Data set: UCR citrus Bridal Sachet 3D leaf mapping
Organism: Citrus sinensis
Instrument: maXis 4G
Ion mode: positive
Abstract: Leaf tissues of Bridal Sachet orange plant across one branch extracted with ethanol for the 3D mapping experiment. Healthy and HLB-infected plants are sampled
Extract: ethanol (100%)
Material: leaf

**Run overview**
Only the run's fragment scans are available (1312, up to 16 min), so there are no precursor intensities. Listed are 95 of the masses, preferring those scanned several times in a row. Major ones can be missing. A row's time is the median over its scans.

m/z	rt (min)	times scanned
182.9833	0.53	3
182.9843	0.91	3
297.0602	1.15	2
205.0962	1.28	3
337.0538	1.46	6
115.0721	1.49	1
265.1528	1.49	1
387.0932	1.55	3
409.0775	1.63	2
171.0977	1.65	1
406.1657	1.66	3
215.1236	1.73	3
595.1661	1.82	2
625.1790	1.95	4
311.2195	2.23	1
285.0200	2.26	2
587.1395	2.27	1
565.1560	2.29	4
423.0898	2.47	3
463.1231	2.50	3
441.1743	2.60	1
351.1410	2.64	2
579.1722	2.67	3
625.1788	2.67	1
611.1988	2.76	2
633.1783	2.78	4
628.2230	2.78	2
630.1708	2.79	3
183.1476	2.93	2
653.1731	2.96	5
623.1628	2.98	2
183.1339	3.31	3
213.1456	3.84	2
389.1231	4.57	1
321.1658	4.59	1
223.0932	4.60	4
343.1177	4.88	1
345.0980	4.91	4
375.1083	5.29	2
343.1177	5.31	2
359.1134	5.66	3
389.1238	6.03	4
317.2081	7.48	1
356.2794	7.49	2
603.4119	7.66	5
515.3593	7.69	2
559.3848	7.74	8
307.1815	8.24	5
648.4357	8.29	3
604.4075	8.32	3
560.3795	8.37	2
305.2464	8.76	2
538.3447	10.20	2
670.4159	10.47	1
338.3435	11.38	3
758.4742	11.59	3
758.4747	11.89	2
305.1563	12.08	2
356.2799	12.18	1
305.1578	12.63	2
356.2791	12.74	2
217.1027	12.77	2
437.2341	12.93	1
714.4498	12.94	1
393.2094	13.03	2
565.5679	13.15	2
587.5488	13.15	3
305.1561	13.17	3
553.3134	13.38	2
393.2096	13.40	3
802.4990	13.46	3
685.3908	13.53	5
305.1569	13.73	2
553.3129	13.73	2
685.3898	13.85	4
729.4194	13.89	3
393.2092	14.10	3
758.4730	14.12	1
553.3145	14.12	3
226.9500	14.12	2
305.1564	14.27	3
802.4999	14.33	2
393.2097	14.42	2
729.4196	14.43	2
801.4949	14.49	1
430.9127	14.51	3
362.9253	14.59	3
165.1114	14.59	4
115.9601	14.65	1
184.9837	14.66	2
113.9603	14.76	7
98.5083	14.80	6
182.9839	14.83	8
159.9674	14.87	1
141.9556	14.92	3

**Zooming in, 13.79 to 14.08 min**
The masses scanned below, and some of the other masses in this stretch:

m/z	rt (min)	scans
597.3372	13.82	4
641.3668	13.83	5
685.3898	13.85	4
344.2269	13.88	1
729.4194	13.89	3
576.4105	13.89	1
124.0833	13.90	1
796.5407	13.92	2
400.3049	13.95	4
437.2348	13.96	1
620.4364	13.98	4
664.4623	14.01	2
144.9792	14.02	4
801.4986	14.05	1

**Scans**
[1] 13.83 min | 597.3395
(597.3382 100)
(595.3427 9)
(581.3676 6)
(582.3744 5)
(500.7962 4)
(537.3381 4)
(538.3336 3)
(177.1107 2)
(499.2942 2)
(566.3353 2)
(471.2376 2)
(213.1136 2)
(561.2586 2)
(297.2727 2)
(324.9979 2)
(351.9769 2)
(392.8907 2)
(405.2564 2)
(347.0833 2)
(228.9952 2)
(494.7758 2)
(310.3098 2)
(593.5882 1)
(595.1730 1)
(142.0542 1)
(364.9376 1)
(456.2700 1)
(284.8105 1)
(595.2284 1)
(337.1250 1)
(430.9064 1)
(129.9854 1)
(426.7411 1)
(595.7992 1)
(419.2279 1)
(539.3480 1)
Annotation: Composition C30H54KO9+; not identified further. Another ion of the same compound would help confirm this.

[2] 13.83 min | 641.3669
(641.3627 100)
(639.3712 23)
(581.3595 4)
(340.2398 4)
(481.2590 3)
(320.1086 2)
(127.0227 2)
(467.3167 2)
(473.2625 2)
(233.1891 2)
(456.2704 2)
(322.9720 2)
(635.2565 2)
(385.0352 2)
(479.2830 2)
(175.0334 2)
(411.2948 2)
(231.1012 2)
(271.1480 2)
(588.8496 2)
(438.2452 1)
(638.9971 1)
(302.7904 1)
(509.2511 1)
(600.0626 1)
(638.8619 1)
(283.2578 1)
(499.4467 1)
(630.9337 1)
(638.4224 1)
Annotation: Composition C32H58KO10+; not identified further. Another ion of the same compound would help confirm this.

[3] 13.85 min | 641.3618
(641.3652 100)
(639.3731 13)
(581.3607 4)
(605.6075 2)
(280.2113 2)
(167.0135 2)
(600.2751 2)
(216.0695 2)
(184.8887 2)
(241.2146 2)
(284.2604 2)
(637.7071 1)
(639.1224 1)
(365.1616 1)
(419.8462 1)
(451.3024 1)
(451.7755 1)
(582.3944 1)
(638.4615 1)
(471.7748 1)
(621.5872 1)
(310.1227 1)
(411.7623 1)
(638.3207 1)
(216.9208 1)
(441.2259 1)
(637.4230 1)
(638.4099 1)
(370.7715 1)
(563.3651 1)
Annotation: Composition C32H58KO10+; not identified further. Another ion of the same compound would help confirm this.

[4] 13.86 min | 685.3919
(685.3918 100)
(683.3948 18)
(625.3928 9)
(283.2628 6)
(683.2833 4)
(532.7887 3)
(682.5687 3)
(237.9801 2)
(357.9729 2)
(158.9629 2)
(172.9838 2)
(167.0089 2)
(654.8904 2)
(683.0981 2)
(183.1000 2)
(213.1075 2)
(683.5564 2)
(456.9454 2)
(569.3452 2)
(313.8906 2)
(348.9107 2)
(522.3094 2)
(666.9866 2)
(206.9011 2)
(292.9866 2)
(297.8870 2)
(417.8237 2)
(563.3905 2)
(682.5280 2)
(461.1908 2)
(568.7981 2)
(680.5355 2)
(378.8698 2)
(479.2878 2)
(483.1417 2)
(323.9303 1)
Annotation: Composition C34H62KO11+; not identified further. Another ion of the same compound would help confirm this.

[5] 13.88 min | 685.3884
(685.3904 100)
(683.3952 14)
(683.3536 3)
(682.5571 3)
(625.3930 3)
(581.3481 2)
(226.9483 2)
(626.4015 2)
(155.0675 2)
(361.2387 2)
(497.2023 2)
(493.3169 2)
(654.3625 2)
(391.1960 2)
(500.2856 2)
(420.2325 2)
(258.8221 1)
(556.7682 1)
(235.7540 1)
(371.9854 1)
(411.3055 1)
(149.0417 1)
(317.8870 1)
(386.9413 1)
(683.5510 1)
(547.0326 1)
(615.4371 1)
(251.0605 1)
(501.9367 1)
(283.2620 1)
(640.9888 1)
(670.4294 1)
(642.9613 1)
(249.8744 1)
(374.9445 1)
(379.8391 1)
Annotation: Composition C34H62KO11+; not identified further. Another ion of the same compound would help confirm this.

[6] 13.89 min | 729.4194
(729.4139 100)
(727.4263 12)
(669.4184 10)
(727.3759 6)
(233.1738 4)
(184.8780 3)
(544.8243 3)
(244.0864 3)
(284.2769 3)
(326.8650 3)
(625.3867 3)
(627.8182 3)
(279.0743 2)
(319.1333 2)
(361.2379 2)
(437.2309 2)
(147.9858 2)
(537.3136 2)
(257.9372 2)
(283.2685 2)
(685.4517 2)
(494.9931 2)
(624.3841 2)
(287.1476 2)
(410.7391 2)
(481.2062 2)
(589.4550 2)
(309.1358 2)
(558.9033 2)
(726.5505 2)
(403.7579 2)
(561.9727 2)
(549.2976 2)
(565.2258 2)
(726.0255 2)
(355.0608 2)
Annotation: Composition C36H66KO12+; not identified further. Another ion of the same compound would help confirm this.

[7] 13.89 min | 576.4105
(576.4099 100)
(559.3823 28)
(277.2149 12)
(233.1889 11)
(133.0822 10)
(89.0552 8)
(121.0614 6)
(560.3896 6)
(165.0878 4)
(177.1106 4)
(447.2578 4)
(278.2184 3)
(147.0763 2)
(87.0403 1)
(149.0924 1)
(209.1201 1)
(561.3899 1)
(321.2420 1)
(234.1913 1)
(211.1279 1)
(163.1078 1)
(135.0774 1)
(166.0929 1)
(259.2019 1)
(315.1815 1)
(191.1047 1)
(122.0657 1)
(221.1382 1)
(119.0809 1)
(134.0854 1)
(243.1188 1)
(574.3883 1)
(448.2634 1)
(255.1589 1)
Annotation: Likely Anapoe-X-114, CC(C)(C)CC(C)(C)c1ccc(OCCOCCOCCOCCOCCOCCOCCOCCO)cc1 (C30H54O9, [M+NH4]+). Confidence 0.75.
Peak formulas, by exact mass: 277.2149: C18H29O2+ (*CCOCCOc1ccc(C(C)(C)CC(C)(C)C)cc1); 447.2578: C22H39O9+ (*c1ccc(OCCOCCOCCOCCOCCOCCOCCOCCO)cc1); 559.3823: C30H55O9+ (loss of NH3); 576.4099: C30H58NO9+ precursor
Structure candidates for C30H54O9 [M+NH4]+, most likely first: Anapoe-X-114, CC(C)(C)CC(C)(C)c1ccc(OCCOCCOCCOCCOCCOCCOCCOCCO)cc1 (0.75); CCCCCCCCc1ccc(OCCOCCOCCOCCOCCOCCOCCOCCO)cc1 (0.04); not listed (0.21)

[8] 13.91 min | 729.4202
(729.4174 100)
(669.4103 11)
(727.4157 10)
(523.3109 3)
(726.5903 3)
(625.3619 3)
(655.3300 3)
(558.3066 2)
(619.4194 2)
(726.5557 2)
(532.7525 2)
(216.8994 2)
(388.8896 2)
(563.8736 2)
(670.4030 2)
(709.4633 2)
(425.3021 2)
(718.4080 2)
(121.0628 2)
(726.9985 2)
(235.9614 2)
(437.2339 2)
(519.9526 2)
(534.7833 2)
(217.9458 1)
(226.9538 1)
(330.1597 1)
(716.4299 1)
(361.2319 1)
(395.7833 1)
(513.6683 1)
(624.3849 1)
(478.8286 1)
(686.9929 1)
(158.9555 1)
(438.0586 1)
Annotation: Composition C36H66KO12+; not identified further. Another ion of the same compound would help confirm this.

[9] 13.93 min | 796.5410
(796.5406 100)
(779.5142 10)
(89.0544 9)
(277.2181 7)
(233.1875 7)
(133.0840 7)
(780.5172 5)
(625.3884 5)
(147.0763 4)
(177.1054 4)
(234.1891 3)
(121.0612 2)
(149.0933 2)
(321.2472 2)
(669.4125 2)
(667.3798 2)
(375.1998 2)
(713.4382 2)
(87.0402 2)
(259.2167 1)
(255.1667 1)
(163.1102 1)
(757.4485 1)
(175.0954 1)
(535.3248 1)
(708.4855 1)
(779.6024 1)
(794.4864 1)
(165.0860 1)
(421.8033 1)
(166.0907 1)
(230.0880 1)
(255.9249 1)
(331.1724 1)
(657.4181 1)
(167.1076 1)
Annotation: Best ion formula, uncertain: C40H78NO14+. This scan alone may not settle the call.

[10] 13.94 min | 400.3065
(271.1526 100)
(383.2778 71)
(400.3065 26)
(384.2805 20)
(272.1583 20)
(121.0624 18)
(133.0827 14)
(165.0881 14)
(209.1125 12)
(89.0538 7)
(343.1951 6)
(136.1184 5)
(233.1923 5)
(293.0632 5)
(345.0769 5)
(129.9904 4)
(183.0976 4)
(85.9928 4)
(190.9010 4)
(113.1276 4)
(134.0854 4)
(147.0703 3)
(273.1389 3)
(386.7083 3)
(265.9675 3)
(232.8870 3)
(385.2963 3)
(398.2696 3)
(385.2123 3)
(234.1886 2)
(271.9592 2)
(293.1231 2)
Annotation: [M+NH4]+ of C22H38O5; best candidate, uncertain: Triton X-45(n=4), CC(C)(C)CC(C)(C)c1ccc(OCCOCCOCCOCCO)cc1. This scan alone may not settle the call. Confidence 0.52.
Peak formulas, by exact mass: 271.1526: C14H23O5+ (loss of C8H19N); 383.2778: C22H39O5+ (loss of NH3); 400.3065: C22H42NO5+ precursor
Structure candidates for C22H38O5 [M+NH4]+, most likely first: Triton X-45(n=4), CC(C)(C)CC(C)(C)c1ccc(OCCOCCOCCOCCO)cc1 (0.52); not listed (0.48)

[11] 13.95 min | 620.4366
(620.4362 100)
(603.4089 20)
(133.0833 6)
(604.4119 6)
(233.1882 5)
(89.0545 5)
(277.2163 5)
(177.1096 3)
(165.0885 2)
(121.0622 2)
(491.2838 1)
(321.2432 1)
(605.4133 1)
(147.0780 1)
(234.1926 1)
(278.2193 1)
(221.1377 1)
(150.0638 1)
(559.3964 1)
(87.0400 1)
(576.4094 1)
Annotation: [M+NH4]+ of C32H58O10; best candidate, uncertain: Igepal CA, CC(C)(C)CC(C)(C)c1ccc(OCCOCCOCCOCCOCCOCCOCCOCCOCCO)cc1. Confidence 0.60.
Peak formulas, by exact mass: 277.2163: C18H29O2+; 321.2432: C20H33O3+; 491.2838: C24H43O10+ (loss of C8H19N); 603.4089: C32H59O10+ (loss of NH3); 620.4362: C32H62NO10+ precursor
Structure candidates for C32H58O10 [M+NH4]+, most likely first: Igepal CA, CC(C)(C)CC(C)(C)c1ccc(OCCOCCOCCOCCOCCOCCOCCOCCOCCO)cc1 (0.60); CCCCCCCCc1ccc(OCCOCCOCCOCCOCCOCCOCCOCCOCCO)cc1 (0.13); not listed (0.27)

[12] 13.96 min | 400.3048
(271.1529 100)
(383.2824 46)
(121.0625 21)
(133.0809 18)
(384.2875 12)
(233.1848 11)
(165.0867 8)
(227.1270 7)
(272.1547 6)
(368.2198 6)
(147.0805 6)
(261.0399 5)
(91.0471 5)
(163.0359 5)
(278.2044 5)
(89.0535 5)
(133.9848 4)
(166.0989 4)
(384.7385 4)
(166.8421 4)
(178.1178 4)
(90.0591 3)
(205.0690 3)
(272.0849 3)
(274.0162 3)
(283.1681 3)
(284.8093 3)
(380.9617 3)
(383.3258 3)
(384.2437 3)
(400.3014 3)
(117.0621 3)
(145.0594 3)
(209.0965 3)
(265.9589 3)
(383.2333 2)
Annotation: Composition C22H42NO5+; not identified further. This scan alone may not settle the call.

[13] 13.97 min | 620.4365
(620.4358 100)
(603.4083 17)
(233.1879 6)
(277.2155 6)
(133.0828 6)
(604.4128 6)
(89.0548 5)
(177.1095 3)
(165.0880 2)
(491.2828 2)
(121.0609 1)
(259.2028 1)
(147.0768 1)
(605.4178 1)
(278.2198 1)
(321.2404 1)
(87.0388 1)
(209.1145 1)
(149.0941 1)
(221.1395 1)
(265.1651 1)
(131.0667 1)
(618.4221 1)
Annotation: [M+NH4]+ of C32H58O10; best candidate, uncertain: Igepal CA, CC(C)(C)CC(C)(C)c1ccc(OCCOCCOCCOCCOCCOCCOCCOCCOCCO)cc1. Confidence 0.60.
Peak formulas, by exact mass: 149.0941: C10H13O+; 209.1145: C12H17O3+; 259.2028: C18H27O+; 277.2155: C18H29O2+; 321.2404: C20H33O3+; 491.2828: C24H43O10+ (loss of C8H19N); 603.4083: C32H59O10+ (loss of NH3); 620.4358: C32H62NO10+ precursor
Structure candidates for C32H58O10 [M+NH4]+, most likely first: Igepal CA, CC(C)(C)CC(C)(C)c1ccc(OCCOCCOCCOCCOCCOCCOCCOCCOCCO)cc1 (0.60); CCCCCCCCc1ccc(OCCOCCOCCOCCOCCOCCOCCOCCOCCO)cc1 (0.13); not listed (0.27)

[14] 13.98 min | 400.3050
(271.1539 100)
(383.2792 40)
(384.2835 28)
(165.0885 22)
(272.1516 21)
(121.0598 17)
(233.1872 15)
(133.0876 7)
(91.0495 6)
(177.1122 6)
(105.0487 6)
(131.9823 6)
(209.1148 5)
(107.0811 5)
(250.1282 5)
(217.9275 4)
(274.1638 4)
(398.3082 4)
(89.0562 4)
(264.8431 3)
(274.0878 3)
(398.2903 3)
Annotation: Composition C22H42NO5+; not identified further. This scan alone may not settle the call. Confidence 0.96.
Peak formulas, by exact mass: 209.1148: C12H17O3+; 271.1539: C14H23O5+ (loss of C8H19N); 383.2792: C22H39O5+ (loss of NH3)

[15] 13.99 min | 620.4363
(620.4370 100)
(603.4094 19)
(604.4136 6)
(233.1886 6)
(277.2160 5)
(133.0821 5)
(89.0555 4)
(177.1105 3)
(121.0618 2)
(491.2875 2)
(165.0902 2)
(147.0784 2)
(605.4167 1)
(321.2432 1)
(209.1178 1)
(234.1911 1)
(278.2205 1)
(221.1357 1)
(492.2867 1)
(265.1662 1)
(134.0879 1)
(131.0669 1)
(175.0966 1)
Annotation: [M+NH4]+ of C32H58O10; best candidate, uncertain: Igepal CA, CC(C)(C)CC(C)(C)c1ccc(OCCOCCOCCOCCOCCOCCOCCOCCOCCO)cc1. Confidence 0.60.
Peak formulas, by exact mass: 147.0784: C10H11O+; 209.1178: C12H17O3+; 277.2160: C18H29O2+; 321.2432: C20H33O3+; 491.2875: C24H43O10+ (loss of C8H19N); 603.4094: C32H59O10+ (loss of NH3); 620.4370: C32H62NO10+ precursor
Structure candidates for C32H58O10 [M+NH4]+, most likely first: Igepal CA, CC(C)(C)CC(C)(C)c1ccc(OCCOCCOCCOCCOCCOCCOCCOCCOCCO)cc1 (0.60); CCCCCCCCc1ccc(OCCOCCOCCOCCOCCOCCOCCOCCOCCO)cc1 (0.13); not listed (0.27)

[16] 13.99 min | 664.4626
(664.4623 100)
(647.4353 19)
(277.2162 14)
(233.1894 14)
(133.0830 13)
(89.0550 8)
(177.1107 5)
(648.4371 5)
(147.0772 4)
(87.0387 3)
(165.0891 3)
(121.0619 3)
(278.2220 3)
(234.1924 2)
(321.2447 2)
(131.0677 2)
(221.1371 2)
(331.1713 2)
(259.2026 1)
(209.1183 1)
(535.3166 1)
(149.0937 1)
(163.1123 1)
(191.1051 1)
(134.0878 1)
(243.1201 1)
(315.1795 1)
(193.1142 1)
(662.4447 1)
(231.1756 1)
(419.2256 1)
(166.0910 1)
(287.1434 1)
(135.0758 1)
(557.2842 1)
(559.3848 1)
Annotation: [M+NH4]+ of C34H62O11; best candidate, uncertain: Oxtoxynol-10, CC(C)(C)CC(C)(C)c1ccc(OCCOCCOCCOCCOCCOCCOCCOCCOCCOCCO)cc1. Confidence 0.59.
Peak formulas, by exact mass: 163.1123: C11H15O+; 191.1051: C12H15O2+; 209.1183: C12H17O3+; 221.1371: C10H21O5+; 231.1756: C16H23O+; 243.1201: C12H19O5+; 259.2026: C18H27O+; 277.2162: C18H29O2+; 315.1795: C16H27O6+; 331.1713: C16H27O7+; 419.2256: C20H35O9+; 647.4353: C34H63O11+ (loss of NH3); 664.4623: C34H66NO11+ precursor
Structure candidates for C34H62O11 [M+NH4]+, most likely first: Oxtoxynol-10, CC(C)(C)CC(C)(C)c1ccc(OCCOCCOCCOCCOCCOCCOCCOCCOCCOCCO)cc1 (0.59); CCCCCCCCc1ccc(OCCOCCOCCOCCOCCOCCOCCOCCOCCOCCO)cc1 (0.10); CCCCCC(C)(C)c1ccc(OCCOCCOCCOCCOCCOCCOCCOCCOCCOCCO)cc1 (0.04); not listed (0.27)

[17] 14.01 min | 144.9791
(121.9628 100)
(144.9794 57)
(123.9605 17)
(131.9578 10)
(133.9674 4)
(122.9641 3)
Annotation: Reads as inorganic or metal-containing ion. This scan alone may not settle the call. Confidence 0.69.

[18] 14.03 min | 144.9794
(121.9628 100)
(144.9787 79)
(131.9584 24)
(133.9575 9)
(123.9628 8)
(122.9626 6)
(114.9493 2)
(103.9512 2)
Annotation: Reads as inorganic or metal-containing ion. This scan alone may not settle the call. Confidence 0.75.

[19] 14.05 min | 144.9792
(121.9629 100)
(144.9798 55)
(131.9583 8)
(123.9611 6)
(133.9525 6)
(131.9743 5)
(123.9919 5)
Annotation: Reads as inorganic or metal-containing ion. This scan alone may not settle the call. Confidence 0.77.

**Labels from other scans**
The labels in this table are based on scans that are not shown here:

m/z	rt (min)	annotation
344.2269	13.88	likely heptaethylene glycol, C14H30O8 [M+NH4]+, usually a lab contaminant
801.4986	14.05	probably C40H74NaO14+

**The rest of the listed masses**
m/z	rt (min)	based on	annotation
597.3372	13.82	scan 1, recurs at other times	probably C30H54KO9+ (perhaps background, or a peak's tail)
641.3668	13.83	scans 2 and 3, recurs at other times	probably C32H58KO10+ (perhaps background, or a peak's tail)
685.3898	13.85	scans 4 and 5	probably C34H62KO11+
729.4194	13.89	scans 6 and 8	probably C36H66KO12+
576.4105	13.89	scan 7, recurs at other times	likely Anapoe-X-114, C30H54O9 [M+NH4]+, usually a lab contaminant (perhaps background, or a peak's tail)
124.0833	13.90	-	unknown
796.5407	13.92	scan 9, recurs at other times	tentatively C40H78NO14+ (perhaps background, or a peak's tail)
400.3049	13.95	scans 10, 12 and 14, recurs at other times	tentatively Triton X-45(n=4), C22H38O5 [M+NH4]+, usually a lab contaminant (perhaps background, or a peak's tail)
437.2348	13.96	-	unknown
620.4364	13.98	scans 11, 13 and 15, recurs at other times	tentatively Igepal CA, C32H58O10 [M+NH4]+, usually a lab contaminant (perhaps background, or a peak's tail)
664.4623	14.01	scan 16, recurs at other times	tentatively Oxtoxynol-10, C34H62O11 [M+NH4]+, usually a lab contaminant (perhaps background, or a peak's tail)
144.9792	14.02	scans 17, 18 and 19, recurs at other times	probably an inorganic or metal-containing ion (perhaps background, or a peak's tail)